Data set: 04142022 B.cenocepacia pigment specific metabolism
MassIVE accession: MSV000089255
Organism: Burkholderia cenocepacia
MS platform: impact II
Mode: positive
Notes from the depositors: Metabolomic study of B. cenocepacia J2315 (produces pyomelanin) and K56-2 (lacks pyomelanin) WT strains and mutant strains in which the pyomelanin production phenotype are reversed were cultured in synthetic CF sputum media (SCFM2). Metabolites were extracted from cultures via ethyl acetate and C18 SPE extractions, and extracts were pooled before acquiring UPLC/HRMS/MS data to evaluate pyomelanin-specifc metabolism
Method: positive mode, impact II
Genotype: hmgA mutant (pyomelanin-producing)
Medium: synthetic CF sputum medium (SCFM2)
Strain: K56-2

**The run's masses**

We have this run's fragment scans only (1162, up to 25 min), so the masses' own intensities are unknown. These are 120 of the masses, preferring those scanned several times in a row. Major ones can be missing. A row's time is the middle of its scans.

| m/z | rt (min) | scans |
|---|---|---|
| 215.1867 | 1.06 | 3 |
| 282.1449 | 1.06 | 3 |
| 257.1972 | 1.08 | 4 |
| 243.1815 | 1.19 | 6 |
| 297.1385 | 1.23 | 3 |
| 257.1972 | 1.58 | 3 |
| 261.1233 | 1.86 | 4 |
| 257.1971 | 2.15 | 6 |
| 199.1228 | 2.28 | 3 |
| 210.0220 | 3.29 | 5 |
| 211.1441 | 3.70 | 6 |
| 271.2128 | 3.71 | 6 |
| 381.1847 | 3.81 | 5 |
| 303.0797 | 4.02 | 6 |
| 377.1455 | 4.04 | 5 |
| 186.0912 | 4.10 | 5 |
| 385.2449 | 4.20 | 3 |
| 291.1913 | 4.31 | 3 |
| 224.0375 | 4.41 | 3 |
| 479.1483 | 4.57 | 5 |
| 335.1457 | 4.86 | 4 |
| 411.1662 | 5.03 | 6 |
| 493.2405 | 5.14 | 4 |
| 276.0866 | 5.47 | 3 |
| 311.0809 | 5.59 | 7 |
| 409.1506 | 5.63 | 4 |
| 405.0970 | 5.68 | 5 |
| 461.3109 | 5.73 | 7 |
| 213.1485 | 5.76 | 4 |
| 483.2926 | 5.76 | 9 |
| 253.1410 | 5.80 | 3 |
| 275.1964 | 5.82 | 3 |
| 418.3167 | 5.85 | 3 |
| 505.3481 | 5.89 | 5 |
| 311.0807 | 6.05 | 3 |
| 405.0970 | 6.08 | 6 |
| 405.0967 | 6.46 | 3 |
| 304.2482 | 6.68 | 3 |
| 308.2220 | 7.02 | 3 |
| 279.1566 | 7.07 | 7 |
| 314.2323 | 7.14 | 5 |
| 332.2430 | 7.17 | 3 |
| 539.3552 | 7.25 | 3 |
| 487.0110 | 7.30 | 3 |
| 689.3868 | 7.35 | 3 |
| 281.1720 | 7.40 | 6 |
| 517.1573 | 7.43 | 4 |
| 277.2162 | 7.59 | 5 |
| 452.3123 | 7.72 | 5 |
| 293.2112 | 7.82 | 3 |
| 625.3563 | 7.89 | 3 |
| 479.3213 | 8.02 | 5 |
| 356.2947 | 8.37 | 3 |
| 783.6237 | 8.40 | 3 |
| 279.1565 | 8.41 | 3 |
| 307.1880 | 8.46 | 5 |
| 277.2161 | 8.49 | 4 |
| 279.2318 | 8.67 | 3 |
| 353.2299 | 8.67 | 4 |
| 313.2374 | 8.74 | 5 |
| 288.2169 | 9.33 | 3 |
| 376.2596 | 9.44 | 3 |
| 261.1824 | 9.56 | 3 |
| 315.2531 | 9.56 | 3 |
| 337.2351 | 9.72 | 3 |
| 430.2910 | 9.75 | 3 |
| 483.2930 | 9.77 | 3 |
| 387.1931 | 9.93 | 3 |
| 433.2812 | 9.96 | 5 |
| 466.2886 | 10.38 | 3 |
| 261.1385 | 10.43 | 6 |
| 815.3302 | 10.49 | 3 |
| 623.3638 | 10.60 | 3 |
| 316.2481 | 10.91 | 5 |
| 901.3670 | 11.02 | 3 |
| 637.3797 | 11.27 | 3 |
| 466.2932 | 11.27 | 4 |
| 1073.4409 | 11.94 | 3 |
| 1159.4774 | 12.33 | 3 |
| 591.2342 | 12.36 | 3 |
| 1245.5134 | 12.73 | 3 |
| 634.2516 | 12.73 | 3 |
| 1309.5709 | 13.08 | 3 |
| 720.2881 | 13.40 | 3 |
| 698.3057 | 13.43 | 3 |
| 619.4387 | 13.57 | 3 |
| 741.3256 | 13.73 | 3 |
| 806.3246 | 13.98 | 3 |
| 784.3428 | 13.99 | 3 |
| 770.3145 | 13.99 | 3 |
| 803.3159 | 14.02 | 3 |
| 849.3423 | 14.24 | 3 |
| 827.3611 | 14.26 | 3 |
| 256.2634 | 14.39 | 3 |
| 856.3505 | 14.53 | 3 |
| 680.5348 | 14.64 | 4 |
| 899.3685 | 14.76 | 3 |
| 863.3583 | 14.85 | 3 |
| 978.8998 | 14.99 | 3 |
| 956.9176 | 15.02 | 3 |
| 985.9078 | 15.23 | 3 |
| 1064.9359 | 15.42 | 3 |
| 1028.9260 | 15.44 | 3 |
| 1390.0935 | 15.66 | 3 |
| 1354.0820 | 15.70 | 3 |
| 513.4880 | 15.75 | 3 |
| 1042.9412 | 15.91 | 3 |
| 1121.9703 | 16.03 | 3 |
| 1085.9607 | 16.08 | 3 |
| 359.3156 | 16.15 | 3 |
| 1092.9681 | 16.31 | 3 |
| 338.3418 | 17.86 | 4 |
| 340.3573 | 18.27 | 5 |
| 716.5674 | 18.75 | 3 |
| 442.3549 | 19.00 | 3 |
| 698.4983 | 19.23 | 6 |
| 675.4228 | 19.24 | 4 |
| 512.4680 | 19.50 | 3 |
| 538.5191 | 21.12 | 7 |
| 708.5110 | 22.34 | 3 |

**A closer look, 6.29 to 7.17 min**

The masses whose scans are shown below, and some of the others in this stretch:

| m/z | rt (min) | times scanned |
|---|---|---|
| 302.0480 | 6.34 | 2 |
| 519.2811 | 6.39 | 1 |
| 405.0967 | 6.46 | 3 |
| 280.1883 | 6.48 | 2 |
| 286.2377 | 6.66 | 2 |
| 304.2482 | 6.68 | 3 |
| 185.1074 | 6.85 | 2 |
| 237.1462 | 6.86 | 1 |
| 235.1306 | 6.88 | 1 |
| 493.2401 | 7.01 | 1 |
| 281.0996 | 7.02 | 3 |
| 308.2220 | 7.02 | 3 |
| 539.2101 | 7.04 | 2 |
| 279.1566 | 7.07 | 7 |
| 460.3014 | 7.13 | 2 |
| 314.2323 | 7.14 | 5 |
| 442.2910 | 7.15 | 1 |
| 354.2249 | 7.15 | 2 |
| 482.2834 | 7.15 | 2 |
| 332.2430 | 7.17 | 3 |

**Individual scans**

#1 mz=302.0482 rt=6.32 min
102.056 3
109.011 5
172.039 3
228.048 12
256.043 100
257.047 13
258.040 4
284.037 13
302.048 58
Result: Neutral losses: H2O to 284.037, CH2O2 to 256.043, C2H2O3 to 228.048. Tentative formulas, best first: C9H13NNaO9+ 0.54; C15H12NO4S+ 0.45. The first would be C9H13NO9 as [M+Na]+. Under C9H13NNaO9+: fragment formulas: 284.037 C9H11NNaO8+, 256.043 C8H11NNaO7+, 228.048 C7H11NNaO6+. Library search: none.

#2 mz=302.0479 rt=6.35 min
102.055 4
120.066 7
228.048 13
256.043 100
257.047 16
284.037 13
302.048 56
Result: Neutral losses: H2O to 284.037, CH2O2 to 256.043, C2H2O3 to 228.048. Tentative formulas, best first: C9H13NNaO9+ 0.55; C15H12NO4S+ 0.42. The first would be C9H13NO9 as [M+Na]+. Under C9H13NNaO9+: assigned ions: 284.037 C9H11NNaO8+, 256.043 C8H11NNaO7+, 228.048 C7H11NNaO6+, 120.066 C4H10NO3+. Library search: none.

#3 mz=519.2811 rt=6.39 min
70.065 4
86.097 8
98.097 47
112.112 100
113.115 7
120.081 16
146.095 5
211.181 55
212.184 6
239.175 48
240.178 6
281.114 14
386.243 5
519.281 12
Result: Best ion formula, uncertain: C26H39N4O7+. This spectrum alone may not be enough to confirm it. Confidence 0.67.
Annotated peaks:
  519.281 C26H39N4O7+ precursor
  386.243 C22H32N3O3+
  281.114 C13H17N2O5+
  239.175 C13H23N2O2+
  211.181 C12H23N2O+
  146.095 C10H12N+
  120.081 C8H10N+
  112.112 C7H14N+
  98.097 C6H12N+
  86.097 C5H12N+
  70.065 C4H8N+

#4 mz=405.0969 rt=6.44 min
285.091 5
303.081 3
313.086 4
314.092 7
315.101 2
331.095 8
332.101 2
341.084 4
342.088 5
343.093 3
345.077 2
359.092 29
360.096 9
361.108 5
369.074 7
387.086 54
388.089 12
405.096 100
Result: Likely formula C23H16O7 ([M+H]+, ion C23H17O7+). Confidence 0.86.
Annotated peaks:
  405.096 C23H17O7+ precursor
  387.086 C23H15O6+ (loss of H2O)
  359.092 C22H15O5+ (loss of CH2O2)
  331.095 C21H15O4+ (loss of C2H2O3)
  313.086 C21H13O3+ (loss of C2H4O4)
  285.091 C20H13O2+
Possible structures for C23H16O7 [M+H]+ (probability):
  0.08 Cc1c(O)c(C)c(C(=O)O)c2c1Oc1cc(O)ccc1C21OC(=O)c2ccccc21
  0.04 Cc1c(O)ccc2c1Oc1c(ccc(O)c1C)C21OC(=O)c2c(C(=O)O)cccc21
  0.03 Cc1c(C)c2c(c(C(=O)O)c1O)Oc1cc(O)ccc1C21OC(=O)c2ccccc21
  0.85 other

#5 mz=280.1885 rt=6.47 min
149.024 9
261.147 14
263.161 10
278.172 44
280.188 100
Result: Best ion formula, uncertain: C14H27NNaO3+.

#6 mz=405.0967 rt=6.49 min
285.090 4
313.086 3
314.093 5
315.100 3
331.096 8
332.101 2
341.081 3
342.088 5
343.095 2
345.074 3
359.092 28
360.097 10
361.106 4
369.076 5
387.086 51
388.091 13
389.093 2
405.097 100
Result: Likely formula C23H16O7 ([M+H]+, ion C23H17O7+). Confidence 0.86.
Annotated peaks:
  405.097 C23H17O7+ precursor
  387.086 C23H15O6+ (loss of H2O)
  369.076 C23H13O5+ (loss of 2 H2O)
  361.106 C22H17O5+ (loss of CO2)
  359.092 C22H15O5+ (loss of CH2O2)
  341.081 C22H13O4+ (loss of CH2O2 + H2O)
  331.096 C21H15O4+ (loss of C2H2O3)
  314.093 C21H14O3+•
  313.086 C21H13O3+ (loss of C2H4O4)
  285.090 C20H13O2+
Possible structures for C23H16O7 [M+H]+ (probability):
  0.08 Cc1c(O)c(C)c(C(=O)O)c2c1Oc1cc(O)ccc1C21OC(=O)c2ccccc21
  0.04 Cc1c(O)ccc2c1Oc1c(ccc(O)c1C)C21OC(=O)c2c(C(=O)O)cccc21
  0.03 Cc1c(C)c2c(c(C(=O)O)c1O)Oc1cc(O)ccc1C21OC(=O)c2ccccc21
  0.85 other

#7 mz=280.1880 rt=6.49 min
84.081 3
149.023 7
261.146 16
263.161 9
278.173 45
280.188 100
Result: Best ion formula, uncertain: C14H27NNaO3+.

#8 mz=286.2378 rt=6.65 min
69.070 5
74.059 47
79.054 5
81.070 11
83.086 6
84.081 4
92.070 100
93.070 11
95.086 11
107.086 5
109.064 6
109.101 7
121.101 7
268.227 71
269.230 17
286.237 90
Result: Likely formula C16H31NO3 ([M+H]+, ion C16H32NO3+). Confidence 0.85.
Annotated peaks:
  286.237 C16H32NO3+ precursor
  268.227 C16H30NO2+ (loss of H2O)
  121.101 C9H13+
  109.101 C8H13+
  109.064 C7H9O+
  107.086 C8H11+
  95.086 C7H11+
  93.070 C7H9+
  92.070 C3H10NO2+
  84.081 C5H10N+
  83.086 C6H11+
  81.070 C6H9+
  79.054 C6H7+
  74.059 C3H8NO+
  69.070 C5H9+

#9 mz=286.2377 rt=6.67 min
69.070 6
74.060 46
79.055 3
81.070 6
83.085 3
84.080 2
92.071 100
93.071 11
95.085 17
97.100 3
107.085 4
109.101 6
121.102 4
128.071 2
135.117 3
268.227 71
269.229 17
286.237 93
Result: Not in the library, but it fragments like FA 13:1 amide of threonine offset by -27.9949 = -CO. So [M+H]+ of C16H31NO3. The formula is firmer than the structure.
Annotated peaks:
  286.237 C16H32NO3+ precursor
  268.227 C16H30NO2+ (loss of H2O)
  135.117 C10H15+
  121.102 C9H13+
  109.101 C8H13+
  107.085 C8H11+
  97.100 C7H13+
  95.085 C7H11+
  92.071 C3H10NO2+
  83.085 C6H11+
  81.070 C6H9+
  79.055 C6H7+
  74.060 C3H8NO+
  69.070 C5H9+

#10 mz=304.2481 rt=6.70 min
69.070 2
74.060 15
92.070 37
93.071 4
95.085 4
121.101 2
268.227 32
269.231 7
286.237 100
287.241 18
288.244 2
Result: Likely formula C16H33NO4 ([M+H]+, ion C16H34NO4+). Confidence 0.97.
Annotated peaks:
  286.237 C16H32NO3+ (loss of H2O)
  268.227 C16H30NO2+ (loss of 2 H2O)
  95.085 C7H11+
  92.070 C3H10NO2+
  74.060 C3H8NO+

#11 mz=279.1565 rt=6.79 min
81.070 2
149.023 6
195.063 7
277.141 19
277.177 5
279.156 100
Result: Likely formula C14H24O4 ([M+Na]+, ion C14H24NaO4+).

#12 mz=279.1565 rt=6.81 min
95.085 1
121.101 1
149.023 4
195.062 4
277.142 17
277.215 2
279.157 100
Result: Likely formula C14H24O4 ([M+Na]+, ion C14H24NaO4+).

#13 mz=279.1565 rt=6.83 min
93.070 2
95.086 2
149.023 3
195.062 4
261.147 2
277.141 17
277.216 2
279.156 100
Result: Likely formula C14H24O4 ([M+Na]+, ion C14H24NaO4+).

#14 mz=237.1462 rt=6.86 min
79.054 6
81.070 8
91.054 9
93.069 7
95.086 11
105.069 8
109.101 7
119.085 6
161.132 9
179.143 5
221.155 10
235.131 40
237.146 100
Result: Best ion formula, uncertain: C12H22NaO3+. This spectrum alone may not be enough to confirm it. Confidence 0.69.
Annotated peaks:
  237.146 C12H22NaO3+ precursor
  179.143 C12H19O+
  161.132 C12H17+
  119.085 C9H11+
  109.101 C8H13+
  105.069 C8H9+
  95.086 C7H11+
  93.069 C7H9+
  91.054 C7H7+
  81.070 C6H9+
  79.054 C6H7+

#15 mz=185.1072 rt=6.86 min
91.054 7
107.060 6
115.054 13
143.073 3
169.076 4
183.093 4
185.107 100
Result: Likely formula C12H12N2 ([M+H]+, ion C12H13N2+). Confidence 0.96.
Annotated peaks:
  185.107 C12H13N2+ precursor
  169.076 C11H9N2+ (loss of CH4)
  143.073 C10H9N+•
  115.054 C9H7+ (loss of C3H6N2)
  107.060 C6H7N2+ (loss of C6H6)
  91.054 C7H7+ (loss of C5H6N2)
Possible structures for C12H12N2 [M+H]+ (probability):
  0.20 2-benzyl-5-methylpyrazine, Cc1cnc(Cc2ccccc2)cn1
  0.16 2-benzyl-3-methylpyrazine, Cc1nccnc1Cc1ccccc1
  0.03 2-benzyl-6-methylpyrazine, Cc1cncc(Cc2ccccc2)n1
  0.61 other

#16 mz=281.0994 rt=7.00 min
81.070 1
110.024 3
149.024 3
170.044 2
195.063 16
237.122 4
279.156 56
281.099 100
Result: Likely formula C12H18O6 ([M+Na]+, ion C12H18NaO6+).

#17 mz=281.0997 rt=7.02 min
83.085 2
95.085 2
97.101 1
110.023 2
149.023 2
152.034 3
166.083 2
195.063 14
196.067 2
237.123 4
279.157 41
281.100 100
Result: Likely formula C12H18O6 ([M+Na]+, ion C12H18NaO6+).

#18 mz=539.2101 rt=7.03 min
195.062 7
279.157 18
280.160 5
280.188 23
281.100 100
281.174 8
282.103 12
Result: Comes out with scan 16, and together they fit one molecule, C12H18O6, as [M+Na]+ there and [2M+Na]+ here. The ion is then C24H36NaO12+.
Annotated peaks:
  281.174 C16H25O4+
  281.100 C12H18NaO6+
  195.062 C8H12NaO4+

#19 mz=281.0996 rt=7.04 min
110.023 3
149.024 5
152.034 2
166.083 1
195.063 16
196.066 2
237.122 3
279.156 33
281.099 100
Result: Likely formula C12H18O6 ([M+Na]+, ion C12H18NaO6+).

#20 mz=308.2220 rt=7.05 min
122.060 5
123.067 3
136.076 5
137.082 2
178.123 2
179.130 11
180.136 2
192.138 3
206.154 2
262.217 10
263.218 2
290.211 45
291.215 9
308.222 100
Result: Likely formula C18H29NO3 ([M+H]+, ion C18H30NO3+). Confidence 1.00.
Annotated peaks:
  308.222 C18H30NO3+ precursor
  290.211 C18H28NO2+ (loss of H2O)
  262.217 C17H28NO+ (loss of CH2O2)
  192.138 C12H18NO+
  179.130 C11H17NO+•
  178.123 C11H16NO+
  136.076 C8H10NO+
  122.060 C7H8NO+

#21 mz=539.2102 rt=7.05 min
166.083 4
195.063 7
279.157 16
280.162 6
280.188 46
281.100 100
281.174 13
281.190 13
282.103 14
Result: Elutes with scan 16, and the two masses fit one molecule, C12H18O6, as [M+Na]+ there and [2M+Na]+ here. The ion is then C24H36NaO12+.
Annotated peaks:
  281.174 C16H25O4+
  281.100 C12H18NaO6+
  279.157 C14H24NaO4+
  195.063 C8H12NaO4+

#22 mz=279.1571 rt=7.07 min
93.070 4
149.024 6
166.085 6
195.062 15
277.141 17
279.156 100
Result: Likely formula C14H24O4 ([M+Na]+, ion C14H24NaO4+).

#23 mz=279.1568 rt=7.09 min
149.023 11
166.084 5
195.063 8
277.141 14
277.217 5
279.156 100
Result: Likely formula C14H24O4 ([M+Na]+, ion C14H24NaO4+).

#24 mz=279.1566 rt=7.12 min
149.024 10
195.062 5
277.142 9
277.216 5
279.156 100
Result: Best ion formula, uncertain: C14H24NaO4+. A better scan would help confirm this.

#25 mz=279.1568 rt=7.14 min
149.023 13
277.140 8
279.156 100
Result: The ion is C14H24NaO4+. A better scan would help confirm this.

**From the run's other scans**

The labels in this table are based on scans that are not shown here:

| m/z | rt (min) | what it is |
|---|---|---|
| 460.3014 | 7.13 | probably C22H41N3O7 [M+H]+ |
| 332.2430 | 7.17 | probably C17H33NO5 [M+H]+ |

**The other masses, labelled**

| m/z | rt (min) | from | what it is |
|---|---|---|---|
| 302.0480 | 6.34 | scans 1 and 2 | unknown |
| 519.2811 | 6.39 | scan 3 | tentatively C26H39N4O7+ |
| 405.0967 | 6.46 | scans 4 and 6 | probably C23H16O7 [M+H]+ |
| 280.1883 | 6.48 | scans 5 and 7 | tentatively C14H27NNaO3+ |
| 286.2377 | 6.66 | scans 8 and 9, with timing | probably [M+H-H2O]+ of the molecule that gives 304.2482 (C16H33NO4) |
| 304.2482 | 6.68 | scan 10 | probably C16H33NO4 [M+H]+ |
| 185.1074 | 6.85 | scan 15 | probably C12H12N2 [M+H]+ |
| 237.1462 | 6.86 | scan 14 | tentatively C12H22NaO3+ |
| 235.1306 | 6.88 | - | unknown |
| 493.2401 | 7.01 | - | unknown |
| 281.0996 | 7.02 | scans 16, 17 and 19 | probably C12H18O6 [M+Na]+ |
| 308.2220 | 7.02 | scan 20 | probably C18H29NO3 [M+H]+ |
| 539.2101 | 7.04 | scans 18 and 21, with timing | probably [2M+Na]+ of the molecule that gives 281.0996 (C12H18O6) |
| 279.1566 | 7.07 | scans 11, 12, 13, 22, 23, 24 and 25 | probably C14H24O4 [M+Na]+ |
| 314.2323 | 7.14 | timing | probably [M+H-H2O]+ of the molecule that gives 332.2430 (C17H33NO5) |
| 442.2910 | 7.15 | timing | probably [M+H-H2O]+ of the molecule that gives 460.3014 (C22H41N3O7) |
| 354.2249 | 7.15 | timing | probably [M+Na]+ of the molecule that gives 332.2430 (C17H33NO5) |
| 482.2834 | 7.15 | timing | probably [M+Na]+ of the molecule that gives 460.3014 (C22H41N3O7) |

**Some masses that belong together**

- At 6.68 min, 2 masses probably come from one molecule, C16H33NO4: 304.2482 [M+H]+ and 286.2377 [M+H-H2O]+.
- At 7.02 min, 2 masses probably come from one molecule, C12H18O6: 281.0996 [M+Na]+ and 539.2101 [2M+Na]+.
- At 7.13 min, 3 masses probably come from one molecule, C22H41N3O7: 460.3014 [M+H]+, 482.2834 [M+Na]+ and 442.2910 [M+H-H2O]+.
- At 7.17 min, 3 masses probably come from one molecule, C17H33NO5: 332.2430 [M+H]+, 354.2249 [M+Na]+ and 314.2323 [M+H-H2O]+.